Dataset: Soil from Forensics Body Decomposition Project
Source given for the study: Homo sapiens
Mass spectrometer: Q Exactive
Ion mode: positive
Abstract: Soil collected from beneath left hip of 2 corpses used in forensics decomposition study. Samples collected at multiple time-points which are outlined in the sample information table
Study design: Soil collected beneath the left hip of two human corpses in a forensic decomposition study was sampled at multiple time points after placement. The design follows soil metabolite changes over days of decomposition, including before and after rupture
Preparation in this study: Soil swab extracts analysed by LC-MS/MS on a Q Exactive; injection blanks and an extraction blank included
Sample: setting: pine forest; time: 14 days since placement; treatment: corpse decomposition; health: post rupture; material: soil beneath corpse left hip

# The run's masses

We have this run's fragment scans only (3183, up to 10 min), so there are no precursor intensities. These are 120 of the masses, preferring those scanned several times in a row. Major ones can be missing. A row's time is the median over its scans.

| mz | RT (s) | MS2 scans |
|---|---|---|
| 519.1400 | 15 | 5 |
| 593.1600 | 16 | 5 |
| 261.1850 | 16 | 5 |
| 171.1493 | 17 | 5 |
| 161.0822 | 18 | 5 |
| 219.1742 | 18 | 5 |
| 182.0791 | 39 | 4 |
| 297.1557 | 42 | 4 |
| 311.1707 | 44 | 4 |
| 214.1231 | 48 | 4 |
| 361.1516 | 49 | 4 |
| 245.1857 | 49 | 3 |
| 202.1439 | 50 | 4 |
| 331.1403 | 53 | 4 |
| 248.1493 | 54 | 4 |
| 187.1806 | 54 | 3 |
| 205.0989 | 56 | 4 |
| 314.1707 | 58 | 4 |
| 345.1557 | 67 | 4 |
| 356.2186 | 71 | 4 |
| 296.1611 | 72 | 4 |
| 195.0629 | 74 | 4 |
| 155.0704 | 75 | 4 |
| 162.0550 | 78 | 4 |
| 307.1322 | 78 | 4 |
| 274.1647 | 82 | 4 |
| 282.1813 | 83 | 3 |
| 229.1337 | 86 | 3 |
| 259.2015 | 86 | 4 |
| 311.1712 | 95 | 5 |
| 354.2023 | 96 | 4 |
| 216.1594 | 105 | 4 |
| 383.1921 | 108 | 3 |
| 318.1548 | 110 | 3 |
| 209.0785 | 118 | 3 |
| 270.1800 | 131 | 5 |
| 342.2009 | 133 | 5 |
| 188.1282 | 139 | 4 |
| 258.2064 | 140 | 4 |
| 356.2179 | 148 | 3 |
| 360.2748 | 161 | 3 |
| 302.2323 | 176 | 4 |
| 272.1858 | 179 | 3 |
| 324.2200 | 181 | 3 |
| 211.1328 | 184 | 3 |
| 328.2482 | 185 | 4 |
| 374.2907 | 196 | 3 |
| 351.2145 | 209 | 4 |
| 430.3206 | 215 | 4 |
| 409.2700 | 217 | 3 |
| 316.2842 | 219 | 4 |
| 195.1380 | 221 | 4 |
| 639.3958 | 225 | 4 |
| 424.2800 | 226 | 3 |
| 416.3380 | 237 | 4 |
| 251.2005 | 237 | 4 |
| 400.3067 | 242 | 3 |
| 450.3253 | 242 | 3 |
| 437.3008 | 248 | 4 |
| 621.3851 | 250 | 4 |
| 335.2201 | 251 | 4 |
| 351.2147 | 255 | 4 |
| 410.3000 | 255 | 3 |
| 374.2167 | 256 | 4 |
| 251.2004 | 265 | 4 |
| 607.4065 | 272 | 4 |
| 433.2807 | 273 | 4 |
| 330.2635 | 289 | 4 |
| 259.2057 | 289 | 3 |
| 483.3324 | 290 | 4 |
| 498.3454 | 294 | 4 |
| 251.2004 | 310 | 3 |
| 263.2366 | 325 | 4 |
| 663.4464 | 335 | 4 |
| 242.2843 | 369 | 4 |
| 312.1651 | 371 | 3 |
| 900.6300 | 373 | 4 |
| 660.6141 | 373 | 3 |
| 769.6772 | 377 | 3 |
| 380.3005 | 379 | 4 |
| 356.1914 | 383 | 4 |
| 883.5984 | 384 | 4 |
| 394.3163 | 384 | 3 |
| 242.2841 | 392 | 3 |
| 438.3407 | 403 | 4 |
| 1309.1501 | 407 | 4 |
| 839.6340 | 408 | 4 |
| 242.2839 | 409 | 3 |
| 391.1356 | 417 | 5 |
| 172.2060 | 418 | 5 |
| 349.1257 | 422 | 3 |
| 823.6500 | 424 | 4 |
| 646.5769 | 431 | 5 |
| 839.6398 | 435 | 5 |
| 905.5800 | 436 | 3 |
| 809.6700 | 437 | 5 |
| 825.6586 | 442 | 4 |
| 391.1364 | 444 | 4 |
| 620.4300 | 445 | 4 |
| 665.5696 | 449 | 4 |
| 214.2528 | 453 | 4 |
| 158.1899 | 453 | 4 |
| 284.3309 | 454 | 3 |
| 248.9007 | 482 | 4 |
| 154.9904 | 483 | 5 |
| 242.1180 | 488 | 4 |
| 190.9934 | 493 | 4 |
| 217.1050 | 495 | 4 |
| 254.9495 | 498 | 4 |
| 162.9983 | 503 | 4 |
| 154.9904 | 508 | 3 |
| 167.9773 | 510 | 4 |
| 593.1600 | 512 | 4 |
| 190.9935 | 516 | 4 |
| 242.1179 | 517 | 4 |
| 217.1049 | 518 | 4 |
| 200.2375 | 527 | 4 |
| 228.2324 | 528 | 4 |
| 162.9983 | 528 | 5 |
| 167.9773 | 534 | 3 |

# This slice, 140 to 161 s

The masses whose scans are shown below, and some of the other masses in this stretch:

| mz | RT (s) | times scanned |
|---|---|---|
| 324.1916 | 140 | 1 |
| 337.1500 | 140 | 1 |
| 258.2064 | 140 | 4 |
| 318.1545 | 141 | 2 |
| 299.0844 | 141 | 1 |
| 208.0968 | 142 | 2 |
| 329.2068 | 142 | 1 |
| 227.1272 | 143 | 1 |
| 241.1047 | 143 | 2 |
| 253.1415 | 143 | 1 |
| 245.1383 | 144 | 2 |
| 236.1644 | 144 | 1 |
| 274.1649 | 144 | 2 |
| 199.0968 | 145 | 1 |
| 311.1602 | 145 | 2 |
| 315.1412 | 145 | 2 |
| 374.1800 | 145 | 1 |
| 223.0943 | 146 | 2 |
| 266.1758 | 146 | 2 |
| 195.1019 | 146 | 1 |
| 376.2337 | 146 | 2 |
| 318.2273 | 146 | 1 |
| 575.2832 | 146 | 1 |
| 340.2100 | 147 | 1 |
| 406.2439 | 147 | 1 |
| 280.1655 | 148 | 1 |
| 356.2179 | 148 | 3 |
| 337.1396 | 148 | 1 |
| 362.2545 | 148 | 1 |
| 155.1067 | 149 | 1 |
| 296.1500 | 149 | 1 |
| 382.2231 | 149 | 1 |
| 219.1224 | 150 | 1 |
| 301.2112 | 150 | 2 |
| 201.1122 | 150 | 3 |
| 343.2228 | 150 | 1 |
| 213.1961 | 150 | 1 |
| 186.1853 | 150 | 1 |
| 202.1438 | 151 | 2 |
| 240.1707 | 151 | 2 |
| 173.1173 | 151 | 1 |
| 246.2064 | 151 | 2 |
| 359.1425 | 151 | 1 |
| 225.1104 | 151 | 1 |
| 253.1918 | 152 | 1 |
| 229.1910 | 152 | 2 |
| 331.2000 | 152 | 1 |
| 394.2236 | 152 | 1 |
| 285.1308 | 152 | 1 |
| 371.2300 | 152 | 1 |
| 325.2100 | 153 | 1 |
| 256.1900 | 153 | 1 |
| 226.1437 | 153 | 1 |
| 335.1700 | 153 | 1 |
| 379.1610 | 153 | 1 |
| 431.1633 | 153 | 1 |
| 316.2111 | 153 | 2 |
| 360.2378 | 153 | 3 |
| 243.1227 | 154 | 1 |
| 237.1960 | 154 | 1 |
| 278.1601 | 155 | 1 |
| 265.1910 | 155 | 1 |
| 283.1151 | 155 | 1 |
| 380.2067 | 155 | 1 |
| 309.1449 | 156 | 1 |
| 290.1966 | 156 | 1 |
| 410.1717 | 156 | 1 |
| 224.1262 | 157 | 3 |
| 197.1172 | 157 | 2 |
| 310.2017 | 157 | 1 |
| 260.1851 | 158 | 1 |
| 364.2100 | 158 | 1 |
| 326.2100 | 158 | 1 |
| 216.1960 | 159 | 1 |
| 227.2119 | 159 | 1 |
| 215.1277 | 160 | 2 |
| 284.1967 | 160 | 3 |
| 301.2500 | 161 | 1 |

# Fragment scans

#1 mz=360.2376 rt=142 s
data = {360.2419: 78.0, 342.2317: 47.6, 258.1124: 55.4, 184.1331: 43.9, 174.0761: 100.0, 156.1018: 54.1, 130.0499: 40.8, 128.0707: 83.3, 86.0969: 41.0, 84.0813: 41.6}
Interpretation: Small ions: 130.0499 C5H8NO3+, 128.0707 C6H10NO2+, 86.0969 C5H12N+, 84.0813 C5H10N+. No formula scored well. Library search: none.

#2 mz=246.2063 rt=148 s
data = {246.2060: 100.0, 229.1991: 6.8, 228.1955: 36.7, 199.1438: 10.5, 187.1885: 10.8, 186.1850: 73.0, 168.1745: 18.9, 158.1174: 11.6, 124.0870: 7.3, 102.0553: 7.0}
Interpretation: Ion C13H28NO3+, likely [M+H]+ of C13H27NO3; structure open. Estimated probability 0.96.
Assigned peaks:
- 246.2060: C13H28NO3+ precursor
- 228.1955: C13H26NO2+ (H2O lost)
- 186.1850: C11H24NO+ (C2H4O2 lost)
- 168.1745: C11H22N+ (C2H6O3 lost)
- 158.1174: C8H16NO2+ (C5H12O lost)
- 102.0553: C4H8NO2+

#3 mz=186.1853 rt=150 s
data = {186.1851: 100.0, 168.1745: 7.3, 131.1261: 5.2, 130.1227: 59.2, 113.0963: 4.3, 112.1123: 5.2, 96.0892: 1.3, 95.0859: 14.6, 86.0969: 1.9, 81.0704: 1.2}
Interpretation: Composition C11H24NO+; not identified further. Estimated probability 0.99.
Assigned peaks:
- 186.1851: C11H24NO+ precursor
- 168.1745: C11H22N+ (H2O lost)
- 130.1227: C7H16NO+ (C4H8 lost)
- 113.0963: C7H13O+ (C4H11N lost)
- 112.1123: C7H14N+ (C4H10O lost)
- 95.0859: C7H11+

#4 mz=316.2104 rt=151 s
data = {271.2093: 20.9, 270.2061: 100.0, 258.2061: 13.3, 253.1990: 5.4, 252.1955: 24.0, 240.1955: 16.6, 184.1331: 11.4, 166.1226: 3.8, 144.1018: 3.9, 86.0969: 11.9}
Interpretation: Ion C16H30NO5+, likely [M+H]+ of C16H29NO5; structure open. Estimated probability 0.88. Likely class: Carboxylic acids and derivatives.
Assigned peaks:
- 270.2061: C15H28NO3+ (CH2O2 lost)
- 258.2061: C14H28NO3+ (C2H2O2 lost)
- 252.1955: C15H26NO2+ (CH2O2 + H2O lost)
- 240.1955: C14H26NO2+ (C2H4O3 lost)
- 184.1331: C10H18NO2+
- 86.0969: C5H12N+

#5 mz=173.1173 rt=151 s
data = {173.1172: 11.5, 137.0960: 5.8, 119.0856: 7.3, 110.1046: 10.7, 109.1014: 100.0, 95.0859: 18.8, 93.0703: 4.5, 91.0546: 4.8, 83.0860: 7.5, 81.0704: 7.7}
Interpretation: Composition C9H17O3+; not identified further. Possibly formed in the source. Estimated probability 1.00.
Assigned peaks:
- 173.1172: C9H17O3+ precursor
- 137.0960: C9H13O+ (2 H2O lost)
- 119.0856: C9H11+ (3 H2O lost)
- 109.1014: C8H13+ (CH2O2 + H2O lost)
- 95.0859: C7H11+ (C2H6O3 lost)
- 93.0703: C7H9+
- 91.0546: C7H7+
- 83.0860: C6H11+ (C3H6O3 lost)
- 81.0704: C6H9+ (C3H8O3 lost)

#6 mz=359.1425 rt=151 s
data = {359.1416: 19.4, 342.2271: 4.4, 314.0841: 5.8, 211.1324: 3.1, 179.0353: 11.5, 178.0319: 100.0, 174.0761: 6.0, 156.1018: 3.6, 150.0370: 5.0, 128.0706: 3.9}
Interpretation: [M+H]+ of C19H22N2O3S; best candidate, uncertain: Deacetyl-O-demethyldiltiazem, CN(C)CCN1C(=O)C(O)C(c2ccc(O)cc2)Sc2ccccc21. Estimated probability 0.70.
Assigned peaks:
- 359.1416: C19H23N2O3S+ precursor
- 314.0841: C17H16NO3S+ (C2H7N lost)
- 178.0319: C9H8NOS+
- 150.0370: C8H8NS+
Candidates for C19H22N2O3S [M+H]+, with the chance of each:
- Deacetyl-O-demethyldiltiazem, CN(C)CCN1C(=O)C(O)C(c2ccc(O)cc2)Sc2ccccc21 (70%)
- not listed (30%)

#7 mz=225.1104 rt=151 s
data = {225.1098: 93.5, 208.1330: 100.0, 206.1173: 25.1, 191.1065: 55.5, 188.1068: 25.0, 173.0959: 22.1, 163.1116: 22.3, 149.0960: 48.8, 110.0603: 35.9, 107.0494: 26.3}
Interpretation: Small ions: 107.0494 C7H7O+. No formula scored well. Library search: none.

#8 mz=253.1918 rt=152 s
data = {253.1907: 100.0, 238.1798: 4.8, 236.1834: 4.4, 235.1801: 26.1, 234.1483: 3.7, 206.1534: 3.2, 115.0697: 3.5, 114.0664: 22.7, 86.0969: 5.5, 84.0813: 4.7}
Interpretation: Small ions: 86.0969 C5H12N+, 84.0813 C5H10N+. No formula scored well. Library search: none.

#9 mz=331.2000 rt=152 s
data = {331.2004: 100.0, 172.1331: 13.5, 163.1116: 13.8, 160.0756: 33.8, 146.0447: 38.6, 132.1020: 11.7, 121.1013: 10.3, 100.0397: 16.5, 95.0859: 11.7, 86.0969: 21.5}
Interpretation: Small ions: 132.1020 C6H14NO2+, 100.0397 C4H6NO2+, 95.0859 C7H11+, 86.0969 C5H12N+. No formula scored well. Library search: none.

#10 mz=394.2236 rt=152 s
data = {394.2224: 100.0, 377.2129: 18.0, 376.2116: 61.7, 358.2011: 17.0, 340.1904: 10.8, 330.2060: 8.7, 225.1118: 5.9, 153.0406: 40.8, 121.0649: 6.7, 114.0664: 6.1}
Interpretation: Small ions: 121.0649 C8H9O+, 114.0664 C4H8N3O+. No formula scored well. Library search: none.

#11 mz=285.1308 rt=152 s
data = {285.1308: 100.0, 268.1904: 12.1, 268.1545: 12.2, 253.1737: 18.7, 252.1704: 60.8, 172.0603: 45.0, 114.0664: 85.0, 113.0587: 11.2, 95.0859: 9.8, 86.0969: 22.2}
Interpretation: Small ions: 114.0664 C4H8N3O+, 95.0859 C7H11+, 86.0969 C5H12N+. No formula scored well. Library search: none.

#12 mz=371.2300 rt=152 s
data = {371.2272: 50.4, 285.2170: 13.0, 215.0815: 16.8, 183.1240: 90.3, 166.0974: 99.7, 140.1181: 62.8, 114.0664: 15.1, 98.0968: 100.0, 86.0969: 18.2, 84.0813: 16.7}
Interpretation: Small ions: 166.0974 C8H12N3O+, 140.1181 C7H14N3+, 114.0664 C4H8N3O+, 98.0968 C6H12N+, 86.0969 C5H12N+, 84.0813 C5H10N+. No formula scored well. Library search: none.

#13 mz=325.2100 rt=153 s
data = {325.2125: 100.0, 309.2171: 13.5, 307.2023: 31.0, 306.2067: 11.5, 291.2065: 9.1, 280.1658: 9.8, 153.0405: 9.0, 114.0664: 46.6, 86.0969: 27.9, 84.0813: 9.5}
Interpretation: Small ions: 114.0664 C4H8N3O+, 86.0969 C5H12N+, 84.0813 C5H10N+. No formula scored well. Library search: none.

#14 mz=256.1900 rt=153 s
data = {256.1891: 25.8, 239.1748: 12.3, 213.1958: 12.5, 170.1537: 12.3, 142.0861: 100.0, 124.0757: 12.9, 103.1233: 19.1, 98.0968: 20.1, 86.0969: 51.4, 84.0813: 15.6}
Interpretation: Tentative composition C14H26NO3+. Estimated probability 0.83.
Assigned peaks:
- 256.1891: C14H26NO3+ precursor
- 170.1537: C10H20NO+ (C4H6O2 lost)
- 142.0861: C7H12NO2+
- 124.0757: C7H10NO+
- 98.0968: C6H12N+
- 86.0969: C5H12N+
- 84.0813: C5H10N+

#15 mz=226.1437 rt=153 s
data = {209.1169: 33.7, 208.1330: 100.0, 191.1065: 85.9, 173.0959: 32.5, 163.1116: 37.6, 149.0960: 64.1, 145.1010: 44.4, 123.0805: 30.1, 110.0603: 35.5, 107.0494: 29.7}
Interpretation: Composition C12H20NO3+; not identified further. Estimated probability 0.97.
Assigned peaks:
- 209.1169: C12H17O3+ (NH3 lost)
- 208.1330: C12H18NO2+ (H2O lost)
- 191.1065: C12H15O2+ (H2O + NH3 lost)
- 173.0959: C12H13O+ (2 H2O + NH3 lost)
- 163.1116: C11H15O+ (CH5NO2 lost)
- 149.0960: C10H13O+ (C2H7NO2 lost)
- 145.1010: C11H13+
- 123.0805: C8H11O+
- 110.0603: C6H8NO+
- 107.0494: C7H7O+

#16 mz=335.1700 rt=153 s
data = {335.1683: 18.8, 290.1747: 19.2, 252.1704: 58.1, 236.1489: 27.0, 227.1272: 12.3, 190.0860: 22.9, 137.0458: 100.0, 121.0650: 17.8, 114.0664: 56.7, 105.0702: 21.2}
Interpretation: Small ions: 137.0458 C5H5N4O+, 121.0650 C8H9O+, 114.0664 C4H8N3O+, 105.0702 C8H9+. Formula candidates: C16H23N4O4+ 0.38. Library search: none.

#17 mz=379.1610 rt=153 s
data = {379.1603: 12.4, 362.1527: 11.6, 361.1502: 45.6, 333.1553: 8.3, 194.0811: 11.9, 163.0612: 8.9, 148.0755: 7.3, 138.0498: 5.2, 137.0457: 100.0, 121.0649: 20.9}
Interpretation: Ion C17H23N4O6+, likely [M+H]+ of C17H22N4O6; structure open. Estimated probability 0.94.
Assigned peaks:
- 379.1603: C17H23N4O6+ precursor
- 361.1502: C17H21N4O5+ (H2O lost)
- 333.1553: C16H21N4O4+ (CH2O2 lost)
- 194.0811: C10H12NO3+
- 148.0755: C9H10NO+
- 137.0457: C5H5N4O+
- 121.0649: C8H9O+

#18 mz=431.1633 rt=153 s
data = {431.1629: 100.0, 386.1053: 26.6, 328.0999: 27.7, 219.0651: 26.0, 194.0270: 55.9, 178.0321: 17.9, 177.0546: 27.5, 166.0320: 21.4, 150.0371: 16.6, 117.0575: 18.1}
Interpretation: Ion C22H27N2O5S+, likely [M+H]+ of C22H26N2O5S; structure open. Estimated probability 0.94.
Assigned peaks:
- 431.1629: C22H27N2O5S+ precursor
- 386.1053: C20H20NO5S+ (C2H7N lost)
- 328.0999: C18H18NO3S+
- 219.0651: C12H11O4+
- 194.0270: C9H8NO2S+
- 178.0321: C9H8NOS+
- 177.0546: C10H9O3+
- 166.0320: C8H8NOS+
- 150.0371: C8H8NS+
- 117.0575: C8H7N+•
Candidates for C22H26N2O5S [M+H]+, with the chance of each:
- COc1ccc(C2C(OC(C)=O)C(=O)N(CCN(C)C)c3ccccc3S2=O)cc1 (26%)
- COc1ccc(C2Sc3ccccc3N(CC[N+](C)(C)[O-])C(=O)C2OC(C)=O)cc1 (7%)
- not listed (67%)

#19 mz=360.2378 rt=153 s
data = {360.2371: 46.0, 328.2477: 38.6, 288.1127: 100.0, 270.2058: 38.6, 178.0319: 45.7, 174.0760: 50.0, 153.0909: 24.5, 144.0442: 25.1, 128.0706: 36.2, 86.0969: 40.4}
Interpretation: Tentative composition C18H34NO6+. A better scan would help confirm this. Estimated probability 0.66.
Assigned peaks:
- 360.2371: C18H34NO6+ precursor
- 270.2058: C15H28NO3+ (C3H6O3 lost)
- 174.0760: C7H12NO4+
- 153.0909: C9H13O2+
- 144.0442: C9H6NO+
- 128.0706: C6H10NO2+
- 86.0969: C5H12N+

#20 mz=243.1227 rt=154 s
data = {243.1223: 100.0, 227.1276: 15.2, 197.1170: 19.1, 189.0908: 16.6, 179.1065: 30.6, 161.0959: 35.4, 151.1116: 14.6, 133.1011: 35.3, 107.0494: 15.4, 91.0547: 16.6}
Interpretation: The ion is best explained as C12H19O5+.
Assigned peaks:
- 243.1223: C12H19O5+ precursor
- 197.1170: C11H17O3+ (CH2O2 lost)
- 189.0908: C12H13O2+ (3 H2O lost)
- 179.1065: C11H15O2+ (CH2O2 + H2O lost)
- 161.0959: C11H13O+
- 151.1116: C10H15O+ (C2H4O4 lost)
- 107.0494: C7H7O+
- 91.0547: C7H7+

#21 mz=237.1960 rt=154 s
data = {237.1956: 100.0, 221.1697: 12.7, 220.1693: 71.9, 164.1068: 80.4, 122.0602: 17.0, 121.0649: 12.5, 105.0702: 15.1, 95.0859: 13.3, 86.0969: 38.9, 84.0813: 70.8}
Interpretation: Ion C14H25N2O+, likely [M+H]+ of C14H24N2O; structure open. Estimated probability 0.80.
Assigned peaks:
- 237.1956: C14H25N2O+ precursor
- 220.1693: C14H22NO+ (NH3 lost)
- 164.1068: C10H14NO+ (C4H11N lost)
- 122.0602: C7H8NO+
- 121.0649: C8H9O+
- 105.0702: C8H9+
- 95.0859: C7H11+
- 86.0969: C5H12N+
- 84.0813: C5H10N+

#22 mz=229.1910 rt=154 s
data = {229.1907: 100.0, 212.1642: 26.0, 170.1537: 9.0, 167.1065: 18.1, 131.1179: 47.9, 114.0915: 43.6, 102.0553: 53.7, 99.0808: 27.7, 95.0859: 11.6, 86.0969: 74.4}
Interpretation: Tentative composition C12H25N2O2+. Estimated probability 0.89.
Assigned peaks:
- 229.1907: C12H25N2O2+ precursor
- 212.1642: C12H22NO2+ (NH3 lost)
- 170.1537: C10H20NO+ (C2H5NO lost)
- 131.1179: C6H15N2O+ (C6H10O lost)
- 114.0915: C6H12NO+
- 102.0553: C4H8NO2+
- 99.0808: C6H11O+
- 95.0859: C7H11+
- 86.0969: C5H12N+
Candidates for C12H24N2O2 [M+H]+, with the chance of each:
- 2-(hexanoylamino)-4-methylpentanamide, CCCCCC(=O)NC(CC(C)C)C(N)=O (38%)
- 2-(4-methylpentanoylamino)hexanamide, CCCCC(NC(=O)CCC(C)C)C(N)=O (5%)
- not listed (57%)

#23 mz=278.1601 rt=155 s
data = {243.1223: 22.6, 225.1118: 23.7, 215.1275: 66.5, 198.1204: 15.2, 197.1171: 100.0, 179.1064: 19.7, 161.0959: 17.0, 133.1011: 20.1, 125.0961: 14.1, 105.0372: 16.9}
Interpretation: Ion C12H24NO6+, likely [M+NH4]+ of C12H20O6; structure open. Estimated probability 0.96.
Assigned peaks:
- 243.1223: C12H19O5+ (H2O + NH3 lost)
- 225.1118: C12H17O4+ (2 H2O + NH3 lost)
- 215.1275: C11H19O4+ (CH5NO2 lost)
- 197.1171: C11H17O3+
- 179.1064: C11H15O2+
- 161.0959: C11H13O+
Candidates for C12H20O6 [M+NH4]+, with the chance of each:
- O=C(O)CCCCCCCC(=O)CC(O)C(=O)O (in silico) (14%)
- 8-[(2S,4S)-2,4-dihydroxy-3-oxooxolan-2-yl]octanoic acid, O=C(O)CCCCCCCC1(O)OCC(O)C1=O (9%)
- not listed (77%)

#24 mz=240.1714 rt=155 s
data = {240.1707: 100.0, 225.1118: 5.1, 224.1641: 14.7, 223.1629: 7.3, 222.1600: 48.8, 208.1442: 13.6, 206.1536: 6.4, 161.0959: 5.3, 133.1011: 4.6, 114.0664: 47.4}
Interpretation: Tentative composition C12H22N3O2+. Estimated probability 0.83.
Assigned peaks:
- 240.1707: C12H22N3O2+ precursor
- 222.1600: C12H20N3O+ (H2O lost)
- 208.1442: C11H18N3O+ (CH4O lost)
- 161.0959: C11H13O+
- 114.0664: C4H8N3O+

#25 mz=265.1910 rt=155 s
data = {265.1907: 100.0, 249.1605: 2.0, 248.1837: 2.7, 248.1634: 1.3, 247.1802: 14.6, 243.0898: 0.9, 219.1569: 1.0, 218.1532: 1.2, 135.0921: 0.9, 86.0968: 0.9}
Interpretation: Composition C15H25N2O2+; not identified further. Estimated probability 1.00.
Assigned peaks:
- 265.1907: C15H25N2O2+ precursor
- 249.1605: C14H21N2O2+ (CH4 lost)
- 247.1802: C15H23N2O+ (H2O lost)
- 135.0921: C8H11N2+
- 86.0968: C5H12N+

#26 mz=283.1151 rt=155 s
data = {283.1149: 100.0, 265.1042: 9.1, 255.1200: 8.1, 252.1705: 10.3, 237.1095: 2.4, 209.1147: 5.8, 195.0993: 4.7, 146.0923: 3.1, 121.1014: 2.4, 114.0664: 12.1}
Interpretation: Comes out with scan 23, and together they fit one molecule, C12H20O6, as [M+NH4]+ there and [M+Na]+ here. Going by this scan only: Mass differences fit H2O to 265.1042, CO to 255.1200, CH2O2 to 237.1095, C2H2O3 to 209.1147. Small ions: 146.0923 C5H12N3O2+, 114.0664 C4H8N3O+. No formula scored well. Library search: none.

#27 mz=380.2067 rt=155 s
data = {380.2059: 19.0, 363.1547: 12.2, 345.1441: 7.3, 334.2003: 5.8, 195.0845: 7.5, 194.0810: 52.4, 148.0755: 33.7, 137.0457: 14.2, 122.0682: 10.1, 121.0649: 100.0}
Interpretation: Ion C20H30NO6+, likely [M+H]+ of C20H29NO6; structure open. Estimated probability 0.91.
Assigned peaks:
- 380.2059: C20H30NO6+ precursor
- 194.0810: C10H12NO3+
- 148.0755: C9H10NO+
- 121.0649: C8H9O+

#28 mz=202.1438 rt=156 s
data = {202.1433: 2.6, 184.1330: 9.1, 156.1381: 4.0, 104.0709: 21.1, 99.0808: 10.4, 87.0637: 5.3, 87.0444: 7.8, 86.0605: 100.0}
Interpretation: [M+H]+ of GABA-C6:0 (C10H19NO3); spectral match. CCCCCC(=O)NCCCC(=O)O.
Assigned peaks:
- 202.1433: C10H20NO3+ precursor
- 104.0709: C4H10NO2+ (*NCCCC(=O)O)
- 99.0808: C6H11O+ (*C(=O)CCCCC)
- 87.0444: C4H7O2+ (*CCCC(=O)O)
- 86.0605: C4H8NO+

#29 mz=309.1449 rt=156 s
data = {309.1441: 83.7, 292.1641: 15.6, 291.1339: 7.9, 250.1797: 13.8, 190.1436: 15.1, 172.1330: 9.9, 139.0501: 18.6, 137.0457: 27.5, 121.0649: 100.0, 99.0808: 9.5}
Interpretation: Tentative composition C15H21N2O5+. This spectrum alone may not be enough to confirm it. Estimated probability 0.61.
Assigned peaks:
- 309.1441: C15H21N2O5+ precursor
- 291.1339: C15H19N2O4+ (H2O lost)
- 172.1330: C9H18NO2+
- 139.0501: C6H7N2O2+
- 121.0649: C8H9O+
- 99.0808: C6H11O+

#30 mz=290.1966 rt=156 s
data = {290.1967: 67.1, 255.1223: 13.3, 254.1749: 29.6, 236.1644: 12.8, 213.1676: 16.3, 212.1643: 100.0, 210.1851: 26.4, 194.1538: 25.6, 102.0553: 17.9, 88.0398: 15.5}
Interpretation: Ion C14H28NO5+, likely [M+H]+ of C14H27NO5; structure open. Estimated probability 0.89.
Assigned peaks:
- 290.1967: C14H28NO5+ precursor
- 254.1749: C14H24NO3+ (2 H2O lost)
- 236.1644: C14H22NO2+ (3 H2O lost)
- 212.1643: C12H22NO2+ (C2H6O3 lost)
- 210.1851: C13H24NO+ (CH4O4 lost)
- 194.1538: C12H20NO+
- 102.0553: C4H8NO2+
- 88.0398: C3H6NO2+

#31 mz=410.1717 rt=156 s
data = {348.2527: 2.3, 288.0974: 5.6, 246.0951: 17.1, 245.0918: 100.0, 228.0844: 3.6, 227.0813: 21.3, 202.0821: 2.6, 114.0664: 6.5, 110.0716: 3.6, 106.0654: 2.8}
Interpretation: Small ions: 114.0664 C4H8N3O+. Formula candidates: C22H24N3O5+ 0.15. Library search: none.

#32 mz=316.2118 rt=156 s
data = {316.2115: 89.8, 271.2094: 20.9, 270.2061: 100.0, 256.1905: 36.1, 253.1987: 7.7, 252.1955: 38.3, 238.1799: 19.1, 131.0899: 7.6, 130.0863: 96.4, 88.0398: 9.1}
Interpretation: Ion C16H30NO5+, likely [M+H]+ of C16H29NO5; structure open. Estimated probability 0.87.
Assigned peaks:
- 316.2115: C16H30NO5+ precursor
- 270.2061: C15H28NO3+ (CH2O2 lost)
- 256.1905: C14H26NO3+ (C2H4O2 lost)
- 252.1955: C15H26NO2+ (CH2O2 + H2O lost)
- 238.1799: C14H24NO2+ (C2H6O3 lost)
- 130.0863: C6H12NO2+
- 88.0398: C3H6NO2+

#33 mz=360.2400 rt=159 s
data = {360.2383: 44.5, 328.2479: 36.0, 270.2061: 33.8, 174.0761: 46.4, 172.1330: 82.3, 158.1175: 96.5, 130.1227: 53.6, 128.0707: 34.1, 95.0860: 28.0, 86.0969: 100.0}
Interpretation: Small ions: 130.1227 C7H16NO+, 128.0707 C6H10NO2+, 95.0860 C7H11+, 86.0969 C5H12N+. No formula scored well. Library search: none.

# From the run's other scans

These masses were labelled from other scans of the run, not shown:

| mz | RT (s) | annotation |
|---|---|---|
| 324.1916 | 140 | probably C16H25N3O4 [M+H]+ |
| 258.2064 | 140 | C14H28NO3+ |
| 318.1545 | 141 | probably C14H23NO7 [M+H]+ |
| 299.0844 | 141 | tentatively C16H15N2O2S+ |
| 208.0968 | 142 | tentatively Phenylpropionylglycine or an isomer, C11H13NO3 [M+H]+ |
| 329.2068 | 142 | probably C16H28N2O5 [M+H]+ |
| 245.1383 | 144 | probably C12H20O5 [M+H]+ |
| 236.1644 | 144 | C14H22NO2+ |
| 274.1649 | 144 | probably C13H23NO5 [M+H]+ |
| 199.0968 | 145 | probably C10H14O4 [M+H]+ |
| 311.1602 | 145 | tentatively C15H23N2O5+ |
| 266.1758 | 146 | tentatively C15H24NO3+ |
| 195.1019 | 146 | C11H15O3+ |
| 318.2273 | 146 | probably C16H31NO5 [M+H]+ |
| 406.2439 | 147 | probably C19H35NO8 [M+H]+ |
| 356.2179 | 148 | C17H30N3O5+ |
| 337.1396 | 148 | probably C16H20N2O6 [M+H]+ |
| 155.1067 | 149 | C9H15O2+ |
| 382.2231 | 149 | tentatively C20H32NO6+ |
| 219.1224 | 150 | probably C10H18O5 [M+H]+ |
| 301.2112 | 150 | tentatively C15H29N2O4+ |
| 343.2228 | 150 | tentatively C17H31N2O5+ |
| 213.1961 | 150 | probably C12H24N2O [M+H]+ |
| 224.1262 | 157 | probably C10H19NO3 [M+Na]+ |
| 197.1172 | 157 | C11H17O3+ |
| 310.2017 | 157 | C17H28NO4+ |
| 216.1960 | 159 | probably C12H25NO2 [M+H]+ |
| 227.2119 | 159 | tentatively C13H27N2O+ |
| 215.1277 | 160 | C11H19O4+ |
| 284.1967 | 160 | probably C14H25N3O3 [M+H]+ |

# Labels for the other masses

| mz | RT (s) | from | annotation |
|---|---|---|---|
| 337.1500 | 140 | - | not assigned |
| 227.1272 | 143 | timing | probably [M+H-H2O]+ of the molecule that gives 245.1383 (C12H20O5) |
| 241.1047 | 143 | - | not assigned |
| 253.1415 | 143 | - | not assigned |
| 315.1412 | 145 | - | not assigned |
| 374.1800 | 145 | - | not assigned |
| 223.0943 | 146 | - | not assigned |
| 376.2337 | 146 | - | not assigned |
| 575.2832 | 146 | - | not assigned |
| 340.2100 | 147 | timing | probably [M+Na]+ of the molecule that gives 318.2273 (C16H31NO5) |
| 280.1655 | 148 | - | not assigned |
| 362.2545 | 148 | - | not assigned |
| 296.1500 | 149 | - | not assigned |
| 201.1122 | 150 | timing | probably [M+H-H2O]+ of the molecule that gives 219.1224 (C10H18O5) |
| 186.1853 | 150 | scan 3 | C11H24NO+ |
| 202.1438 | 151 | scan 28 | putatively GABA-C6:0, C10H19NO3 [M+H]+ |
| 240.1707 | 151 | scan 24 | tentatively C12H22N3O2+ |
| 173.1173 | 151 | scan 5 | C9H17O3+ |
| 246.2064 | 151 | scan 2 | probably C13H27NO3 [M+H]+ |
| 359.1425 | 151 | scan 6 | tentatively Deacetyl-O-demethyldiltiazem, C19H22N2O3S [M+H]+ |
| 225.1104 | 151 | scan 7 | not assigned |
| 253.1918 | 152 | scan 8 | not assigned |
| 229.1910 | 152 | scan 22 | tentatively C12H25N2O2+ |
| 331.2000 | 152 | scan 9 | not assigned |
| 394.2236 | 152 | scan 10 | not assigned |
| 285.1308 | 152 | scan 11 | not assigned |
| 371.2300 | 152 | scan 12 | not assigned |
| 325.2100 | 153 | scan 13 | not assigned |
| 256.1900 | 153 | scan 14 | tentatively C14H26NO3+ |
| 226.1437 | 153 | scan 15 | C12H20NO3+ |
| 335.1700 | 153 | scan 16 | not assigned |
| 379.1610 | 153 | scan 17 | probably C17H22N4O6 [M+H]+ |
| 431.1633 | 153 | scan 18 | probably C22H26N2O5S [M+H]+ |
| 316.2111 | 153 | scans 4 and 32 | probably C16H29NO5 [M+H]+ |
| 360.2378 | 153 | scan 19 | tentatively C18H34NO6+ |
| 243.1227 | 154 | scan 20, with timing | probably [M+H-H2O]+ of the molecule that gives 278.1601 (C12H20O6) |
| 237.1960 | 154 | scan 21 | probably C14H24N2O [M+H]+ |
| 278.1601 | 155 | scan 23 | probably C12H20O6 [M+NH4]+ |
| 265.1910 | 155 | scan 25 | C15H25N2O2+ |
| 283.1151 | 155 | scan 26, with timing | probably [M+Na]+ of the molecule that gives 278.1601 (C12H20O6) |
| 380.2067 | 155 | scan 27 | probably C20H29NO6 [M+H]+ |
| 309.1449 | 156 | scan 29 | tentatively C15H21N2O5+ |
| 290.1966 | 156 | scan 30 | probably C14H27NO5 [M+H]+ |
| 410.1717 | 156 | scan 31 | not assigned |
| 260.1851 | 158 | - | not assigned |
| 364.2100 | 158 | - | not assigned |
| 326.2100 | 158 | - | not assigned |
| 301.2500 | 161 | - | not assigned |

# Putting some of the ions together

- At 144 s, 2 masses probably come from one molecule, C12H20O5: 245.1383 [M+H]+ and 227.1272 [M+H-H2O]+.
- At 146 s, 2 masses probably come from one molecule, C16H31NO5: 318.2273 [M+H]+ and 340.2100 [M+Na]+.
- At 150 s, 2 masses probably come from one molecule, C10H18O5: 219.1224 [M+H]+ and 201.1122 [M+H-H2O]+.
- At 155 s, 3 masses probably come from one molecule, C12H20O6: 278.1601 [M+NH4]+, 283.1151 [M+Na]+ and 243.1227 [M+H-H2O]+.